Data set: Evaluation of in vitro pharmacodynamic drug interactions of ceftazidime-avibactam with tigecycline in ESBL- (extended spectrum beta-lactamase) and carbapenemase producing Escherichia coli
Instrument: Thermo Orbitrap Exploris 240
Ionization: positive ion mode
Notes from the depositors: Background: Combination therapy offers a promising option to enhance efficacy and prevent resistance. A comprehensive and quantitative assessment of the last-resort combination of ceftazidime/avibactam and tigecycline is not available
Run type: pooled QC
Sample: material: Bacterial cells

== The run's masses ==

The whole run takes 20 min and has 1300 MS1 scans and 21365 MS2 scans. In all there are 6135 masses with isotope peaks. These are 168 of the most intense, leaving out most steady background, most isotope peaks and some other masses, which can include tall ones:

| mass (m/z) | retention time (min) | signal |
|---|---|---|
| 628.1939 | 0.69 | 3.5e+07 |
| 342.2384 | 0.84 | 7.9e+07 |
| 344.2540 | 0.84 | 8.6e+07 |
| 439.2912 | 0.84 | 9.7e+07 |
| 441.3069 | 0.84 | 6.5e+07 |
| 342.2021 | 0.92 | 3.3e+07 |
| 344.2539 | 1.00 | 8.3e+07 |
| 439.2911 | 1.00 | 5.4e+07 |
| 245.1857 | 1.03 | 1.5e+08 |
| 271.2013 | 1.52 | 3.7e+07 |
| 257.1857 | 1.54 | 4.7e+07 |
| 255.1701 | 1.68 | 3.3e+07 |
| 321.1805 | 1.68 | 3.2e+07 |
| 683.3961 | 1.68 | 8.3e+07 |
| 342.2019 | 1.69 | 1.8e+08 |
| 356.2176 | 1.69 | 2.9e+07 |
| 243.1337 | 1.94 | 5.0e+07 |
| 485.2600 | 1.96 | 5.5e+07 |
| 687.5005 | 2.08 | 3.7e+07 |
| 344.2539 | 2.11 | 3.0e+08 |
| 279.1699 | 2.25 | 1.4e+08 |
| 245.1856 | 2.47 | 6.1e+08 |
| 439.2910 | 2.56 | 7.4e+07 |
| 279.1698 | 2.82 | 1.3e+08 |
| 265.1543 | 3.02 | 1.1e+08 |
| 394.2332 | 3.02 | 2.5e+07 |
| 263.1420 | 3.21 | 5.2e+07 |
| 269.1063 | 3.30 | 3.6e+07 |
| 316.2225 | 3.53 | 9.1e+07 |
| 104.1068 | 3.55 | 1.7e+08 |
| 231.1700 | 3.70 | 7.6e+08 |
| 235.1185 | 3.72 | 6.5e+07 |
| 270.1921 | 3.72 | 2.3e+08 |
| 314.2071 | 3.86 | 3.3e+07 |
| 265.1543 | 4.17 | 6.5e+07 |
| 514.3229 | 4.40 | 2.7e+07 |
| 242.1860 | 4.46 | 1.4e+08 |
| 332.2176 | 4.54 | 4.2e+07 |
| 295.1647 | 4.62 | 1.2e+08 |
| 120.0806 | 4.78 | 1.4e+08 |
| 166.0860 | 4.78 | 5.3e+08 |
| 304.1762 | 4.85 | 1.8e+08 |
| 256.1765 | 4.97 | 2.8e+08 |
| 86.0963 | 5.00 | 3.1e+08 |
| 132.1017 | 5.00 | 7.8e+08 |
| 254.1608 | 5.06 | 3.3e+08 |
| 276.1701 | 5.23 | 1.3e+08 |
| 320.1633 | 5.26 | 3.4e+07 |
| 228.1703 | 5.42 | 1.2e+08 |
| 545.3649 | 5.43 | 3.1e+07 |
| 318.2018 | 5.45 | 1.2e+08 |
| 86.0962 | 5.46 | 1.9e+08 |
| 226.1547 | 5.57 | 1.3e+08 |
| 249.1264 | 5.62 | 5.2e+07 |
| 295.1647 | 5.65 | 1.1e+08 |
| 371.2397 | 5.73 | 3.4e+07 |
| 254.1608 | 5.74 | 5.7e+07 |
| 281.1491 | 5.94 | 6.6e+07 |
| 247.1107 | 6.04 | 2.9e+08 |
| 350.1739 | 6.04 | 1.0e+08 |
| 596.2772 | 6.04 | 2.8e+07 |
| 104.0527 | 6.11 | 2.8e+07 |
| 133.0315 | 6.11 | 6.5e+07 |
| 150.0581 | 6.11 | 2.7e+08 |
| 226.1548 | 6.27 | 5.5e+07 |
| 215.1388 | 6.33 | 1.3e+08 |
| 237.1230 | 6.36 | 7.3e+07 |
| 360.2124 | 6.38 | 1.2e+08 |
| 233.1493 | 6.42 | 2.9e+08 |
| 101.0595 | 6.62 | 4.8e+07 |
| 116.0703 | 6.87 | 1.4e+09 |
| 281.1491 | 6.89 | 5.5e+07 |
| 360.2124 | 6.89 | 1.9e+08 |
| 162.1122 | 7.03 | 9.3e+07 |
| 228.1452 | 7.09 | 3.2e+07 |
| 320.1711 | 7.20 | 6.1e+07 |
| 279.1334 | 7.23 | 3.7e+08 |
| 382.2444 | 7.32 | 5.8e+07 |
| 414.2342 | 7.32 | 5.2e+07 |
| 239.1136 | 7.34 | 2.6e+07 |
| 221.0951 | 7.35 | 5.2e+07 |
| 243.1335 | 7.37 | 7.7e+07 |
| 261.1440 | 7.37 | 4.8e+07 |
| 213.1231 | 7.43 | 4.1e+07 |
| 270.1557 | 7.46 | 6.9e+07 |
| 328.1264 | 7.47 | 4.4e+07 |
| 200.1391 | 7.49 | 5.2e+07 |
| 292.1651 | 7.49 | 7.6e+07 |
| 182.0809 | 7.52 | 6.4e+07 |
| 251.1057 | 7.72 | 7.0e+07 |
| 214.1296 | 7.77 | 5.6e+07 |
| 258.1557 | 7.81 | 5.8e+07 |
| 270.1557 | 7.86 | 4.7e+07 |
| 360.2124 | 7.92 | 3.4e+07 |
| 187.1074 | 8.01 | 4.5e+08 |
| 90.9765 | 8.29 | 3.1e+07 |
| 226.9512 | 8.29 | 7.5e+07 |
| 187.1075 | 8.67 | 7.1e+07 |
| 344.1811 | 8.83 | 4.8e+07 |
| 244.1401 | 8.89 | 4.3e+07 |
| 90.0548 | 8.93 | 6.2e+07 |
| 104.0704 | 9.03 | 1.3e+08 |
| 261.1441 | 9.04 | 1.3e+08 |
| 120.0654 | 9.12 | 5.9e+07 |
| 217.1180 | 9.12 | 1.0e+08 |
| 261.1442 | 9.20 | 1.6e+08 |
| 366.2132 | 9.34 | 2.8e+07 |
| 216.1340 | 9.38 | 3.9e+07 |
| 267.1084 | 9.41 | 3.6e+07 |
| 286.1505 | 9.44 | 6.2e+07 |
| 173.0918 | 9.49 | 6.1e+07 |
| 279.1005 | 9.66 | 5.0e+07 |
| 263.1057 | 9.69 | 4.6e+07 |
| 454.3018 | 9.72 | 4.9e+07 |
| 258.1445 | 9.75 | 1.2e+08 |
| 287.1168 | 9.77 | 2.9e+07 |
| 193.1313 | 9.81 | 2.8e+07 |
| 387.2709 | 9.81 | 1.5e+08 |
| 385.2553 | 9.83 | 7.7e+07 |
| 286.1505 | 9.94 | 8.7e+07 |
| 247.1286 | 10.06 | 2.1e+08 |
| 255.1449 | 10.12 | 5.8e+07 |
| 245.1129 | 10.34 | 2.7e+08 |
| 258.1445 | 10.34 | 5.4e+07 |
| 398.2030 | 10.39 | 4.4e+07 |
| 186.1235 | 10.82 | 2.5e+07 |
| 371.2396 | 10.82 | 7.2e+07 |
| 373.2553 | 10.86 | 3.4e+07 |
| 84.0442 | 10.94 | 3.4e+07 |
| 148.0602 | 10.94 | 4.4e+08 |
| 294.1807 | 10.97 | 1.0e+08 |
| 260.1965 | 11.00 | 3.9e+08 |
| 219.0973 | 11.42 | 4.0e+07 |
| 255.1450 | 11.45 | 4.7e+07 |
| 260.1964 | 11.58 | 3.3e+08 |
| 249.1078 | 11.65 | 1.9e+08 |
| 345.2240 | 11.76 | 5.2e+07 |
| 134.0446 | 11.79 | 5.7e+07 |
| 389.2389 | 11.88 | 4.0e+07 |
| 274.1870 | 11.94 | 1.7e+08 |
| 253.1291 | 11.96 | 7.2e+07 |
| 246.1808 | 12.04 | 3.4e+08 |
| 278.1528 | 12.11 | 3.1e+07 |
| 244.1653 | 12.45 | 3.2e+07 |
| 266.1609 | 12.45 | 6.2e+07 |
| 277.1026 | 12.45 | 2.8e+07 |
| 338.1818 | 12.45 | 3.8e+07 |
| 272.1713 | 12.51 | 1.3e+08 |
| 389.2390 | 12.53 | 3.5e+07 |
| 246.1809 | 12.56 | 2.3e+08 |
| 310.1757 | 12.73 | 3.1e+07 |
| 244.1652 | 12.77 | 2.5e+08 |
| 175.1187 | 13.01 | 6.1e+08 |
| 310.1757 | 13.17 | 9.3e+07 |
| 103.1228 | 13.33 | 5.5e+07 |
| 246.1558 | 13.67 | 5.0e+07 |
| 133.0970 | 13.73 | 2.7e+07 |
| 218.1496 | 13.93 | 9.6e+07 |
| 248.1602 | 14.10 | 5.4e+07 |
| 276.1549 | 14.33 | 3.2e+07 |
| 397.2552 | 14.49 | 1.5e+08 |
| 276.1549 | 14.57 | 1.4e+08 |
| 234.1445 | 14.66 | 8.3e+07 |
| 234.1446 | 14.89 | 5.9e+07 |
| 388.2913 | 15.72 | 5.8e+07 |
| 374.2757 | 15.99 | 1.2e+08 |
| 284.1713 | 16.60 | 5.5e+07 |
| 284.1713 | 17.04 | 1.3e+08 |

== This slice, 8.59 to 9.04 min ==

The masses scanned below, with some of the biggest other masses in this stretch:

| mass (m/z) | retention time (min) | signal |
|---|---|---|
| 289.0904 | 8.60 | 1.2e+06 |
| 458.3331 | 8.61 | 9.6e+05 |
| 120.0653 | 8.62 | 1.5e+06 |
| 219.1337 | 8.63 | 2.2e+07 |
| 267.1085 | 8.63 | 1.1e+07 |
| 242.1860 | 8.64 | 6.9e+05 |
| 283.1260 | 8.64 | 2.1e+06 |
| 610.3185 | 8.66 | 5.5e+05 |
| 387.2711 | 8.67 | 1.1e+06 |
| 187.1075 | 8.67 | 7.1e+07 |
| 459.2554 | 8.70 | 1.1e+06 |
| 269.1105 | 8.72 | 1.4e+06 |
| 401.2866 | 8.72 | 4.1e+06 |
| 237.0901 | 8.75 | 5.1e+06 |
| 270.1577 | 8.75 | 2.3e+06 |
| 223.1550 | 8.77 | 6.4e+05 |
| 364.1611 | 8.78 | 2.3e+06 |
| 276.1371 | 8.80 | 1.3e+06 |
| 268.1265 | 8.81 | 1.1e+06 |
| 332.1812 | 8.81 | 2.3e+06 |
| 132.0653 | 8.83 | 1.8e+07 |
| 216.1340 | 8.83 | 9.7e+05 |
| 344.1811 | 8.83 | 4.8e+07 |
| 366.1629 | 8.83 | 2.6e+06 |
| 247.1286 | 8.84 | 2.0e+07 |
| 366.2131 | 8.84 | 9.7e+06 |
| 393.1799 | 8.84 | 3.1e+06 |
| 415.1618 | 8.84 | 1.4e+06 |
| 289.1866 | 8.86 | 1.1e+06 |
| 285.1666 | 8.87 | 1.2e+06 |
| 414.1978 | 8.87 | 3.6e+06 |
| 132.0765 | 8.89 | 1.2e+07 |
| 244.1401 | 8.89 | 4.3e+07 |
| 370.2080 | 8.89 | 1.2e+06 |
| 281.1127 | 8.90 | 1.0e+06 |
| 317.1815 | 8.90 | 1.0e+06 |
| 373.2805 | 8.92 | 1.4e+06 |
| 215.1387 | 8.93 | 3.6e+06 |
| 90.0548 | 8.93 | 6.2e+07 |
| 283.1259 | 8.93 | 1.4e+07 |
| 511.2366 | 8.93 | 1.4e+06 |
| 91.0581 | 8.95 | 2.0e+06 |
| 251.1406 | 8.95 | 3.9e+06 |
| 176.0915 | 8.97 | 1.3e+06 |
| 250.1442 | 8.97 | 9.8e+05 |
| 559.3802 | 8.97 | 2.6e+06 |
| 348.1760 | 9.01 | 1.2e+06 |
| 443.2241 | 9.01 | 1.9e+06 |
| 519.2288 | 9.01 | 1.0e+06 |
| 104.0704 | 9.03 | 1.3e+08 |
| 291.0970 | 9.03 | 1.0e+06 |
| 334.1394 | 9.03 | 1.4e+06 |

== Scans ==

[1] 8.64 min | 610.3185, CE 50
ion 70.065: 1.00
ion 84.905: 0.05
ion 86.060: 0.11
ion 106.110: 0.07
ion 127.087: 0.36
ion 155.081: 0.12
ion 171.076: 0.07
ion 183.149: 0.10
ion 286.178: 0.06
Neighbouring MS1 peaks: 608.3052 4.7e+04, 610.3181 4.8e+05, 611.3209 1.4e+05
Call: Composition C27H44N7O9+; not identified further. Confidence 0.93.

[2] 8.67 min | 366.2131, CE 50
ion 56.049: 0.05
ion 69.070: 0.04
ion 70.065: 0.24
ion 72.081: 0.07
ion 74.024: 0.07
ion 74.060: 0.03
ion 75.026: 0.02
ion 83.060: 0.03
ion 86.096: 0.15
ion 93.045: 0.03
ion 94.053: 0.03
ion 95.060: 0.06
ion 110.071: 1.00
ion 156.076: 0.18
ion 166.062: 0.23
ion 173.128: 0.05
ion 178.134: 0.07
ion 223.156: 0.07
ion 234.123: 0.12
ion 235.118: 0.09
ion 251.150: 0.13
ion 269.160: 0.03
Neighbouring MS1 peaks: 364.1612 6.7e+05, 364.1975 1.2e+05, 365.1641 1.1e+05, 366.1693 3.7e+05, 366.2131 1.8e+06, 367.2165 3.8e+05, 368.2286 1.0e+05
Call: Likely formula C17H27N5O4 ([M+H]+, ion C17H28N5O4+). Confidence 0.97. Class: Carboxylic acids and derivatives.
Structure candidates for C17H27N5O4 [M+H]+, most likely first:
  CC(C)CC(NC(=O)C(Cc1cnc[nH]1)NC(=O)C1CCCN1)C(=O)O 29%
  CCC(C)C(NC(=O)C(Cc1cnc[nH]1)NC(=O)C1CCCN1)C(=O)O 14%
  other 57%

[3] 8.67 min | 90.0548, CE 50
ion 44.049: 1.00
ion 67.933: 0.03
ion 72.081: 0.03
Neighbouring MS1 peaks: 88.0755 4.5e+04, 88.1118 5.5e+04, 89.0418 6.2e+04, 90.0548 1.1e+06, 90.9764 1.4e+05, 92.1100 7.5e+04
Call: Losses from the precursor: CH2O2 to 44.049. Likely formula C3H7NO2 ([M+H]+, ion C3H8NO2+). Confidence 0.83.
Structure candidates for C3H7NO2 [M+H]+, most likely first:
  Alanine, CC(N)C(=O)O 34%
  beta-Alanine, NCCC(=O)O 4%
  Sarcosine, CNCC(=O)O 4%
  other 58%

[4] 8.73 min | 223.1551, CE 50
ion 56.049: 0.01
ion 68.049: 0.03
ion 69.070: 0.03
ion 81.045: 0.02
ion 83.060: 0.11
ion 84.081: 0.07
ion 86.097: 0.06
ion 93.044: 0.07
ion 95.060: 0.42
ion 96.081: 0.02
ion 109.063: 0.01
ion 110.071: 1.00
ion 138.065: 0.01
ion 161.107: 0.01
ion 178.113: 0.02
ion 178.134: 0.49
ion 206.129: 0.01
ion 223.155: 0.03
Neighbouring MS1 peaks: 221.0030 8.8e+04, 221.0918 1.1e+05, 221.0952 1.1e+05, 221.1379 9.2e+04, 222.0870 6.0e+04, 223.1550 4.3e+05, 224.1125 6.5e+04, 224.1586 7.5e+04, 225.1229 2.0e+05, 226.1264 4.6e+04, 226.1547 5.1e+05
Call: Composition C11H19N4O+; not identified further. Confidence 1.00. Class: Carboxylic acids and derivatives.

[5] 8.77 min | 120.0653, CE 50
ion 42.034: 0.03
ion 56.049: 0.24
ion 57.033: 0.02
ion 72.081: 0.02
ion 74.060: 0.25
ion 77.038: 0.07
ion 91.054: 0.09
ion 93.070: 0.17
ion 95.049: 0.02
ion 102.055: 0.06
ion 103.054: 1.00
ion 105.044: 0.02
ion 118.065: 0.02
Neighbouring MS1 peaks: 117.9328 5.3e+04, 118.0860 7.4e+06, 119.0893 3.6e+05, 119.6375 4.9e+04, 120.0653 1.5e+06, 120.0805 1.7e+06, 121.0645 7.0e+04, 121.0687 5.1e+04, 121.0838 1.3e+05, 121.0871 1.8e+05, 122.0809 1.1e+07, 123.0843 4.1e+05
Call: Composition C4H10NO3+; not identified further. The spectrum may be mixed.

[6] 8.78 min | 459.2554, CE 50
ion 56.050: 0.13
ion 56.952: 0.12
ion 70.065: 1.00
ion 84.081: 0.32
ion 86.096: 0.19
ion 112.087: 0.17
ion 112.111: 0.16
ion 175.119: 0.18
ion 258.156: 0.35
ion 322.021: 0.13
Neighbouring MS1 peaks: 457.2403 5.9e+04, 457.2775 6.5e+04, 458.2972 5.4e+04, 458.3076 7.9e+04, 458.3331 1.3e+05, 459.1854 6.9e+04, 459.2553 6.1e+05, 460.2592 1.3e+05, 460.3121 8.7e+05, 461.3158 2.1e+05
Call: Ion formula probably C19H35N6O7+. This spectrum alone may not be enough to confirm it. Confidence 0.74.

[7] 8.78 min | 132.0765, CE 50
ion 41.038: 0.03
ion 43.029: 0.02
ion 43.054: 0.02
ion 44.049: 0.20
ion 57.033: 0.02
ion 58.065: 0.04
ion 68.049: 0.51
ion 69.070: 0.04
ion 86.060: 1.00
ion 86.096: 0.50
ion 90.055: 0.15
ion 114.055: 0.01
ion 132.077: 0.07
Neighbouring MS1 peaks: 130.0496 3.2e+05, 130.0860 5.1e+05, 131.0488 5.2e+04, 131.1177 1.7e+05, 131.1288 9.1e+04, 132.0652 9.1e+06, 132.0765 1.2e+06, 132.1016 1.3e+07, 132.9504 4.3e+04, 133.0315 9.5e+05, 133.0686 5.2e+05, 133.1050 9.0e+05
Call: Composition C4H10N3O2+; not identified further. The spectrum may be mixed.

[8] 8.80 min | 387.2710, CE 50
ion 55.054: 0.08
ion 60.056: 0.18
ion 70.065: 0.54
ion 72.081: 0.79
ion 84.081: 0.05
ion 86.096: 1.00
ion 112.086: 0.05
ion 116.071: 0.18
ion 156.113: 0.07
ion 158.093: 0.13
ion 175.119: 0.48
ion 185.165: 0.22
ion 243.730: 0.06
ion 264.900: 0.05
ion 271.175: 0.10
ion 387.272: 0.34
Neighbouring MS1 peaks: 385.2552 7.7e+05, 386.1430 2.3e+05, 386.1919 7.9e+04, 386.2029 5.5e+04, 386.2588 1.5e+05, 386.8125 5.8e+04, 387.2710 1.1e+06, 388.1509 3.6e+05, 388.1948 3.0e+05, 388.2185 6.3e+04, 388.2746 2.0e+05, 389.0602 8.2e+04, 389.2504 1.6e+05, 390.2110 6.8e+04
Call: [M+H]+ of C17H34N6O4; a weak lead is VIR, CCC(C)C(NC(=O)C(N)C(C)C)C(=O)NC(CCCN=C(N)N)C(=O)O or something close to it. Confidence 0.52.
Structure candidates for C17H34N6O4 [M+H]+, most likely first:
  VIR, CCC(C)C(NC(=O)C(N)C(C)C)C(=O)NC(CCCN=C(N)N)C(=O)O 18%
  valylleucylarginine, CC(C)CC(NC(=O)C(N)C(C)C)C(=O)NC(CCCN=C(N)N)C(=O)O 10%
  other 72%

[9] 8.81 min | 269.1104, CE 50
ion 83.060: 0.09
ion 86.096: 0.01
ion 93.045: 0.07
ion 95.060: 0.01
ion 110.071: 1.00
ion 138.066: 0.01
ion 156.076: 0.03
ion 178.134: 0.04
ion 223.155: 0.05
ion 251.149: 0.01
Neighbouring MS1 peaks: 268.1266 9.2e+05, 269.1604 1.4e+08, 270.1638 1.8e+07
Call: Composition C10H18N2NaO5+; not identified further. Another ion of the same compound would help confirm this. The spectrum may be mixed.

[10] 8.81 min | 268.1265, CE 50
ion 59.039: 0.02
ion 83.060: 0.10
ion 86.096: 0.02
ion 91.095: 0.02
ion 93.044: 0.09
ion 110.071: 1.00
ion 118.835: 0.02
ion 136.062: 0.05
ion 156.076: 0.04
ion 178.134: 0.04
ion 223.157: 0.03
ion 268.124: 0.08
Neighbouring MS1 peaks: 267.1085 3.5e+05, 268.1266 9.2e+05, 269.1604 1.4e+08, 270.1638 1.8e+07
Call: Ion formula probably C10H19N3NaO4+. Another ion of the same compound would help confirm this. Confidence 0.88.

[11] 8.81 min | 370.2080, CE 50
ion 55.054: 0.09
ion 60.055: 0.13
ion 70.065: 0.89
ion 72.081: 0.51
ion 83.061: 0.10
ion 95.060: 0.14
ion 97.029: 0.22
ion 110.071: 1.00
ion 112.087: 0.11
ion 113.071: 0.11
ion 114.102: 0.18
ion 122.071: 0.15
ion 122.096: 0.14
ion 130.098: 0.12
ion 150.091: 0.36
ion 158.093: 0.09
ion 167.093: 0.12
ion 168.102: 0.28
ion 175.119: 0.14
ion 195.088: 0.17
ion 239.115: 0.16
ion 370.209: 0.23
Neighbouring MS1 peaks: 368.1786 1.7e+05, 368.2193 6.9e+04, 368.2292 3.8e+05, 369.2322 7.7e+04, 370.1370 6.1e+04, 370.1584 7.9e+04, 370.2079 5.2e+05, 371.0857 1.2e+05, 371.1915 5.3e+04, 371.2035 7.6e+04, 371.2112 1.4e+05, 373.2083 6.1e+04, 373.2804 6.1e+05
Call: Ion formula probably C16H28N5O5+. Confidence 0.61.

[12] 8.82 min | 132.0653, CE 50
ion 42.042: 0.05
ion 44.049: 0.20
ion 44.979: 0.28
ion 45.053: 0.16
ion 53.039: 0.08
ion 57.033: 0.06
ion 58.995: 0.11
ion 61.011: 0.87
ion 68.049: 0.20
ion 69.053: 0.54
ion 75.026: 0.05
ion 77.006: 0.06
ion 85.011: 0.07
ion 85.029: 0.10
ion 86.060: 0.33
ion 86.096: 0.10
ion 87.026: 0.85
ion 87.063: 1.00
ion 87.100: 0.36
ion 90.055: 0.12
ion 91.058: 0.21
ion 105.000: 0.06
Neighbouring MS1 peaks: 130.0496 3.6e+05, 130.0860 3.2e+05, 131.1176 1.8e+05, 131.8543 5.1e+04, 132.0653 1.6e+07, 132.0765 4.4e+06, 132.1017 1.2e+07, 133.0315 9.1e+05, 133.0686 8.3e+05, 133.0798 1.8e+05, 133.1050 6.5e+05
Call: Losses from the precursor: CH2O2 to 86.060. Likely formula C5H9NO3 ([M+H]+, ion C5H10NO3+). Some main peaks are unassigned, so the spectrum may be mixed. The spectrum may be mixed.

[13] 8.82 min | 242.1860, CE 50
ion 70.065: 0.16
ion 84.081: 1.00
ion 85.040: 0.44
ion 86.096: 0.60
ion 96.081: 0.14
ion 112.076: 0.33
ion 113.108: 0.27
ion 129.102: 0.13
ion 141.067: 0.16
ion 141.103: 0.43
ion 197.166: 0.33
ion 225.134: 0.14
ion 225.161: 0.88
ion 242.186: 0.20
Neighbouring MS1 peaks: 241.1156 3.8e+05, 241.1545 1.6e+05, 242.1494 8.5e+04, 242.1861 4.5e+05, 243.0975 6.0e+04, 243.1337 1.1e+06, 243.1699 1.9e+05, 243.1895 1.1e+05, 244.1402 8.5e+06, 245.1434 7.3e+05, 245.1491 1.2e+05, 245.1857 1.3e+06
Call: Losses from the precursor: NH3 to 225.161. Likely formula C12H23N3O2 ([M+H]+, ion C12H24N3O2+). Confidence 0.73.
Structure candidates for C12H23N3O2 [M+H]+, most likely first:
  3-(4-aminobutyl)-6-(2-methylpropyl)piperazine-2,5-dione, CC(C)CC1NC(=O)C(CCCCN)NC1=O 23%
  3-(4-aminobutyl)-6-[(2S)-butan-2-yl]piperazine-2,5-dione, CCC(C)C1NC(=O)C(CCCCN)NC1=O (in silico) 4%
  other 73%

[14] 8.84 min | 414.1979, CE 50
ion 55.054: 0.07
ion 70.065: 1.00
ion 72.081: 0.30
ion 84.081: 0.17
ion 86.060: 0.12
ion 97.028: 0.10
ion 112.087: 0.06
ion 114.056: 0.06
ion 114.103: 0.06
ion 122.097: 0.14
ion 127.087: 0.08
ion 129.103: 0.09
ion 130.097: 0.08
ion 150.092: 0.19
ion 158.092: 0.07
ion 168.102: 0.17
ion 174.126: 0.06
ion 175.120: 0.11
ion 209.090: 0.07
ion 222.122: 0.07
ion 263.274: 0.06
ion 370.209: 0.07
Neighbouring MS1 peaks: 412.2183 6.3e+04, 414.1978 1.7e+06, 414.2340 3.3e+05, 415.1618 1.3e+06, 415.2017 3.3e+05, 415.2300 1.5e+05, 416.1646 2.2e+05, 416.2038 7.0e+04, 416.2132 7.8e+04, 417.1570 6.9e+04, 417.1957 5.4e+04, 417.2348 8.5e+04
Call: Likely formula C17H27N5O7 ([M+H]+, ion C17H28N5O7+). This scan alone may not settle the call. Confidence 0.93.

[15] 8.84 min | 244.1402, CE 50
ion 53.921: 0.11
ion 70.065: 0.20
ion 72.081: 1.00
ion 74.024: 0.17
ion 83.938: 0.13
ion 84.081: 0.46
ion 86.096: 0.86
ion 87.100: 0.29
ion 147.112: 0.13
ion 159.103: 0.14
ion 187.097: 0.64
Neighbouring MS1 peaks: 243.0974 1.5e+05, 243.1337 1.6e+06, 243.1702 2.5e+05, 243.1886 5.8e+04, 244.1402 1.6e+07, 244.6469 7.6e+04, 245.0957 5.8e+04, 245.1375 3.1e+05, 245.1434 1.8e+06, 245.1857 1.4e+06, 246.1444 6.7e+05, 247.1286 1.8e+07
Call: Ion formula probably C9H18N5O3+. This scan alone may not settle the call. Confidence 0.87.

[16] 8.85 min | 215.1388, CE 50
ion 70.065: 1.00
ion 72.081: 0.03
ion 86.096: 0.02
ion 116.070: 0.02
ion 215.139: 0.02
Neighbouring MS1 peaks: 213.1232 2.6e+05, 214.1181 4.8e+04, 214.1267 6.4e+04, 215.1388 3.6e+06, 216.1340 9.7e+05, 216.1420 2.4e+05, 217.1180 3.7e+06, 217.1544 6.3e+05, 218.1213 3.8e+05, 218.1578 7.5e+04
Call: [M+H]+ of C10H18N2O3; probably H-Pro-Val-OH, CC(C)C(NC(=O)C1CCCN1)C(=O)O or a near isomer. Confidence 0.78.

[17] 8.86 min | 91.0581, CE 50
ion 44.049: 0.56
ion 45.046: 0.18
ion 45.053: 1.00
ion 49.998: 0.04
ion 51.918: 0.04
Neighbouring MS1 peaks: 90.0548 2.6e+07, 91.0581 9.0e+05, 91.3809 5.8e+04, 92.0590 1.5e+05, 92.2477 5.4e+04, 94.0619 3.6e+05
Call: Losses from the precursor: CH2O2 to 45.053. Composition C3H8NO2+; not identified further. The selected precursor is its M+1 isotope peak.

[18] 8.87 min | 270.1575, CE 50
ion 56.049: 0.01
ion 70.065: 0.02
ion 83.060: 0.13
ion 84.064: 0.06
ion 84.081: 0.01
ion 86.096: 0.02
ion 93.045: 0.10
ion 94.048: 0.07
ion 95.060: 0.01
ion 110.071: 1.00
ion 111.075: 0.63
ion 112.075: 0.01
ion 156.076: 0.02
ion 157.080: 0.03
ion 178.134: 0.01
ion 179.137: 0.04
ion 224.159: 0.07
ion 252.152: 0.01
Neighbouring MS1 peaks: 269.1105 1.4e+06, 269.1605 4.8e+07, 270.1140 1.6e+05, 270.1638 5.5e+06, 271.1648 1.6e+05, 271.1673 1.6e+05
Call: Low-mass fragments fit 110.071 C5H8N3+, 93.045 C5H5N2+, 83.060 C4H7N2+. No formula scored well. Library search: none. The spectrum may be mixed.

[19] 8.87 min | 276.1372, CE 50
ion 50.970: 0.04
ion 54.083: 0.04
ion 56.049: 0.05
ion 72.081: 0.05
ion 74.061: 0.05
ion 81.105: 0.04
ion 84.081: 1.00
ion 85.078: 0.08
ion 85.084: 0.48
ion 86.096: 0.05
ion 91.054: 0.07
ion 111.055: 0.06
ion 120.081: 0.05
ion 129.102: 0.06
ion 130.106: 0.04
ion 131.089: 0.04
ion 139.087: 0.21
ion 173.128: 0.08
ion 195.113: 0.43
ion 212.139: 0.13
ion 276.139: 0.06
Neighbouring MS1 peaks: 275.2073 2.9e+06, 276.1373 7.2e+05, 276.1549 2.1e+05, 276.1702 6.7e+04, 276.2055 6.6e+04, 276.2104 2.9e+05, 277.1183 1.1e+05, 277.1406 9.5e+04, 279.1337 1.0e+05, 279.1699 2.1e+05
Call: Low-mass fragments fit 173.128 C8H17N2O2+, 139.087 C7H11N2O+, 111.055 C5H7N2O+, 91.054 C7H7+, 84.081 C5H10N+. No formula scored well. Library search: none.

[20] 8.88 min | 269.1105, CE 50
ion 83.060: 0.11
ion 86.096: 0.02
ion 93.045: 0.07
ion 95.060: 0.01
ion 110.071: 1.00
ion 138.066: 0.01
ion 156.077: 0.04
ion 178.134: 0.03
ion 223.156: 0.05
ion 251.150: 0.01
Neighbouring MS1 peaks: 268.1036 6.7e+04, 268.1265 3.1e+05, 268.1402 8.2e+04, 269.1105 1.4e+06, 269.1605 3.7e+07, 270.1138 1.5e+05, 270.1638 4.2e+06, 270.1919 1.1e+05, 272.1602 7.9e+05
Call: Composition C10H18N2NaO5+; not identified further. Another ion of the same compound would help confirm this. The spectrum may be mixed.

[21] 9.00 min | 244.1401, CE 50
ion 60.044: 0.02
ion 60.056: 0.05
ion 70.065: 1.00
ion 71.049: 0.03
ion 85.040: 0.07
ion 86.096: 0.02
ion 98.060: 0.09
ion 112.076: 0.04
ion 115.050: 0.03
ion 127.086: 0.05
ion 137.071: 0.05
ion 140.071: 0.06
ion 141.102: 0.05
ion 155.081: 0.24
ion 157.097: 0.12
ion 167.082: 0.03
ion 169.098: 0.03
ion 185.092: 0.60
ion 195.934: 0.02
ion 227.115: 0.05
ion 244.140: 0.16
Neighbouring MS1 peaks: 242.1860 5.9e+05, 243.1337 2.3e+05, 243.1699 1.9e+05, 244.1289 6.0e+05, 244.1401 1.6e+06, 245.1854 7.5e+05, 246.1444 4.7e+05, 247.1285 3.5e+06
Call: Assigned ions: 185.092 C8H13N2O3+, 70.065 C4H8N+. Likely formula C9H17N5O3 ([M+H]+, ion C9H18N5O3+). Confidence 0.84.

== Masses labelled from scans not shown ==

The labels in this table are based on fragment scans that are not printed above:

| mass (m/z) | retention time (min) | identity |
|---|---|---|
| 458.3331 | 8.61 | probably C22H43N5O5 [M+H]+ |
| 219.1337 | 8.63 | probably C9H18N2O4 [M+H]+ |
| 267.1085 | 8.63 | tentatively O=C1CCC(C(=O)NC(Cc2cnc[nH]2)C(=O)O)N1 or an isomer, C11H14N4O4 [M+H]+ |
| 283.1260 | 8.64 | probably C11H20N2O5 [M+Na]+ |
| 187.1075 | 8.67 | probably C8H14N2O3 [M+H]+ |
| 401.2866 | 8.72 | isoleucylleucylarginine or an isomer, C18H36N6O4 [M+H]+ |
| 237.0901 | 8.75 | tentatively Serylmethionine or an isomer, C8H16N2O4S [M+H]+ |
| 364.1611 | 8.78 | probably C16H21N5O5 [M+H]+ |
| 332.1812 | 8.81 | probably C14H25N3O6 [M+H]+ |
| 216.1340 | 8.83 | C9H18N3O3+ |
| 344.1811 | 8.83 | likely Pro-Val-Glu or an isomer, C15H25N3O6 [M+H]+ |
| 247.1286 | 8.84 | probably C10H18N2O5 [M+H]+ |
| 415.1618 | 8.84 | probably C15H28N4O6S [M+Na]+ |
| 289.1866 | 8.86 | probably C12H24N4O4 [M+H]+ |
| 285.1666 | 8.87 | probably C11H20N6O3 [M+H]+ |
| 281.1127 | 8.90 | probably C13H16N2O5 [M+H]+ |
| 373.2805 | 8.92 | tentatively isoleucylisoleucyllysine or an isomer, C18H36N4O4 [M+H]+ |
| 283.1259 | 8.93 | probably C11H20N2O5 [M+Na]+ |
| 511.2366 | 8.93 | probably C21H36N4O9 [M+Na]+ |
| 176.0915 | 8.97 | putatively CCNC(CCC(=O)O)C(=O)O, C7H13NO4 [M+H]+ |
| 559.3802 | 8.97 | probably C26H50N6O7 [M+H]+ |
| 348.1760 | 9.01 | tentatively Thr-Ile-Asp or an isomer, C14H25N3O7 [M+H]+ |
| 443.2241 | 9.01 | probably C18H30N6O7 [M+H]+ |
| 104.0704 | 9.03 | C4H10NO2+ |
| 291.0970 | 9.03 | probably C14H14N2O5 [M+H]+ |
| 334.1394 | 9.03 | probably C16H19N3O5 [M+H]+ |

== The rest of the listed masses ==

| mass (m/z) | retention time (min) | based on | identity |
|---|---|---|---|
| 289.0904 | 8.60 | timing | probably [M+Na]+ of the molecule that gives 267.1085 (tentatively O=C1CCC(C(=O)NC(Cc2cnc[nH]2)C(=O)O)N1 or an isomer) |
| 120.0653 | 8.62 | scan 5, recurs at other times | probably C4H10NO3+ (the spectrum may be mixed) (perhaps background, or a peak's tail) |
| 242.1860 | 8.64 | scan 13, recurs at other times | probably C12H23N3O2 [M+H]+ (perhaps background, or a peak's tail) |
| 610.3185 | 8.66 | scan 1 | C27H44N7O9+ |
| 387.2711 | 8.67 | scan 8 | tentatively VIR or an isomer, C17H34N6O4 [M+H]+ |
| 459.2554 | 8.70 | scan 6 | tentatively C19H35N6O7+ |
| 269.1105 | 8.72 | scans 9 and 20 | probably C10H18N2NaO5+ (the spectrum may be mixed) |
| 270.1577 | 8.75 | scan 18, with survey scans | probably an isotope peak of 269.1604 |
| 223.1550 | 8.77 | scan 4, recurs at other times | C11H19N4O+ (perhaps background, or a peak's tail) |
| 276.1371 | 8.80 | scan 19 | unknown |
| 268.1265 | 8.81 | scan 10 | tentatively C10H19N3NaO4+ |
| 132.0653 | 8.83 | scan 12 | probably C5H9NO3 [M+H]+ (the spectrum may be mixed) |
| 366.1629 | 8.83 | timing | probably [M+Na]+ of the molecule that gives 344.1811 (likely Pro-Val-Glu or an isomer) |
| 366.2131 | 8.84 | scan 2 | probably C17H27N5O4 [M+H]+ |
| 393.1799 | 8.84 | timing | probably [M+H]+ of the molecule that gives 415.1618 (C15H28N4O6S) |
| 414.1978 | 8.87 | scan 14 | probably C17H27N5O7 [M+H]+ |
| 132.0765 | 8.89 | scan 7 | probably C4H10N3O2+ (the spectrum may be mixed) |
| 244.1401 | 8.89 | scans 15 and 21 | probably C9H17N5O3 [M+H]+ |
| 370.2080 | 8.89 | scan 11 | tentatively C16H28N5O5+ |
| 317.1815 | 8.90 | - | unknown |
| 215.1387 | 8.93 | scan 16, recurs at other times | likely H-Pro-Val-OH or an isomer, C10H18N2O3 [M+H]+ (perhaps background, or a peak's tail) |
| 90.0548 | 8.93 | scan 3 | probably C3H7NO2 [M+H]+ |
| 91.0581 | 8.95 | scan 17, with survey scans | probably an isotope peak of 90.0548 |
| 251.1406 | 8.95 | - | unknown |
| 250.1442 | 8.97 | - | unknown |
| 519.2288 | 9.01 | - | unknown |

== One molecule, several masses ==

- At 8.63 min, 2 masses probably come from one molecule, tentatively O=C1CCC(C(=O)NC(Cc2cnc[nH]2)C(=O)O)N1 or an isomer (C11H14N4O4): 267.1085 [M+H]+ and 289.0904 [M+Na]+.
- At 8.83 min, 2 masses probably come from one molecule, likely Pro-Val-Glu or an isomer (C15H25N3O6): 344.1811 [M+H]+ and 366.1629 [M+Na]+.
- At 8.84 min, 2 masses probably come from one molecule, C15H28N4O6S: 415.1618 [M+Na]+ and 393.1799 [M+H]+.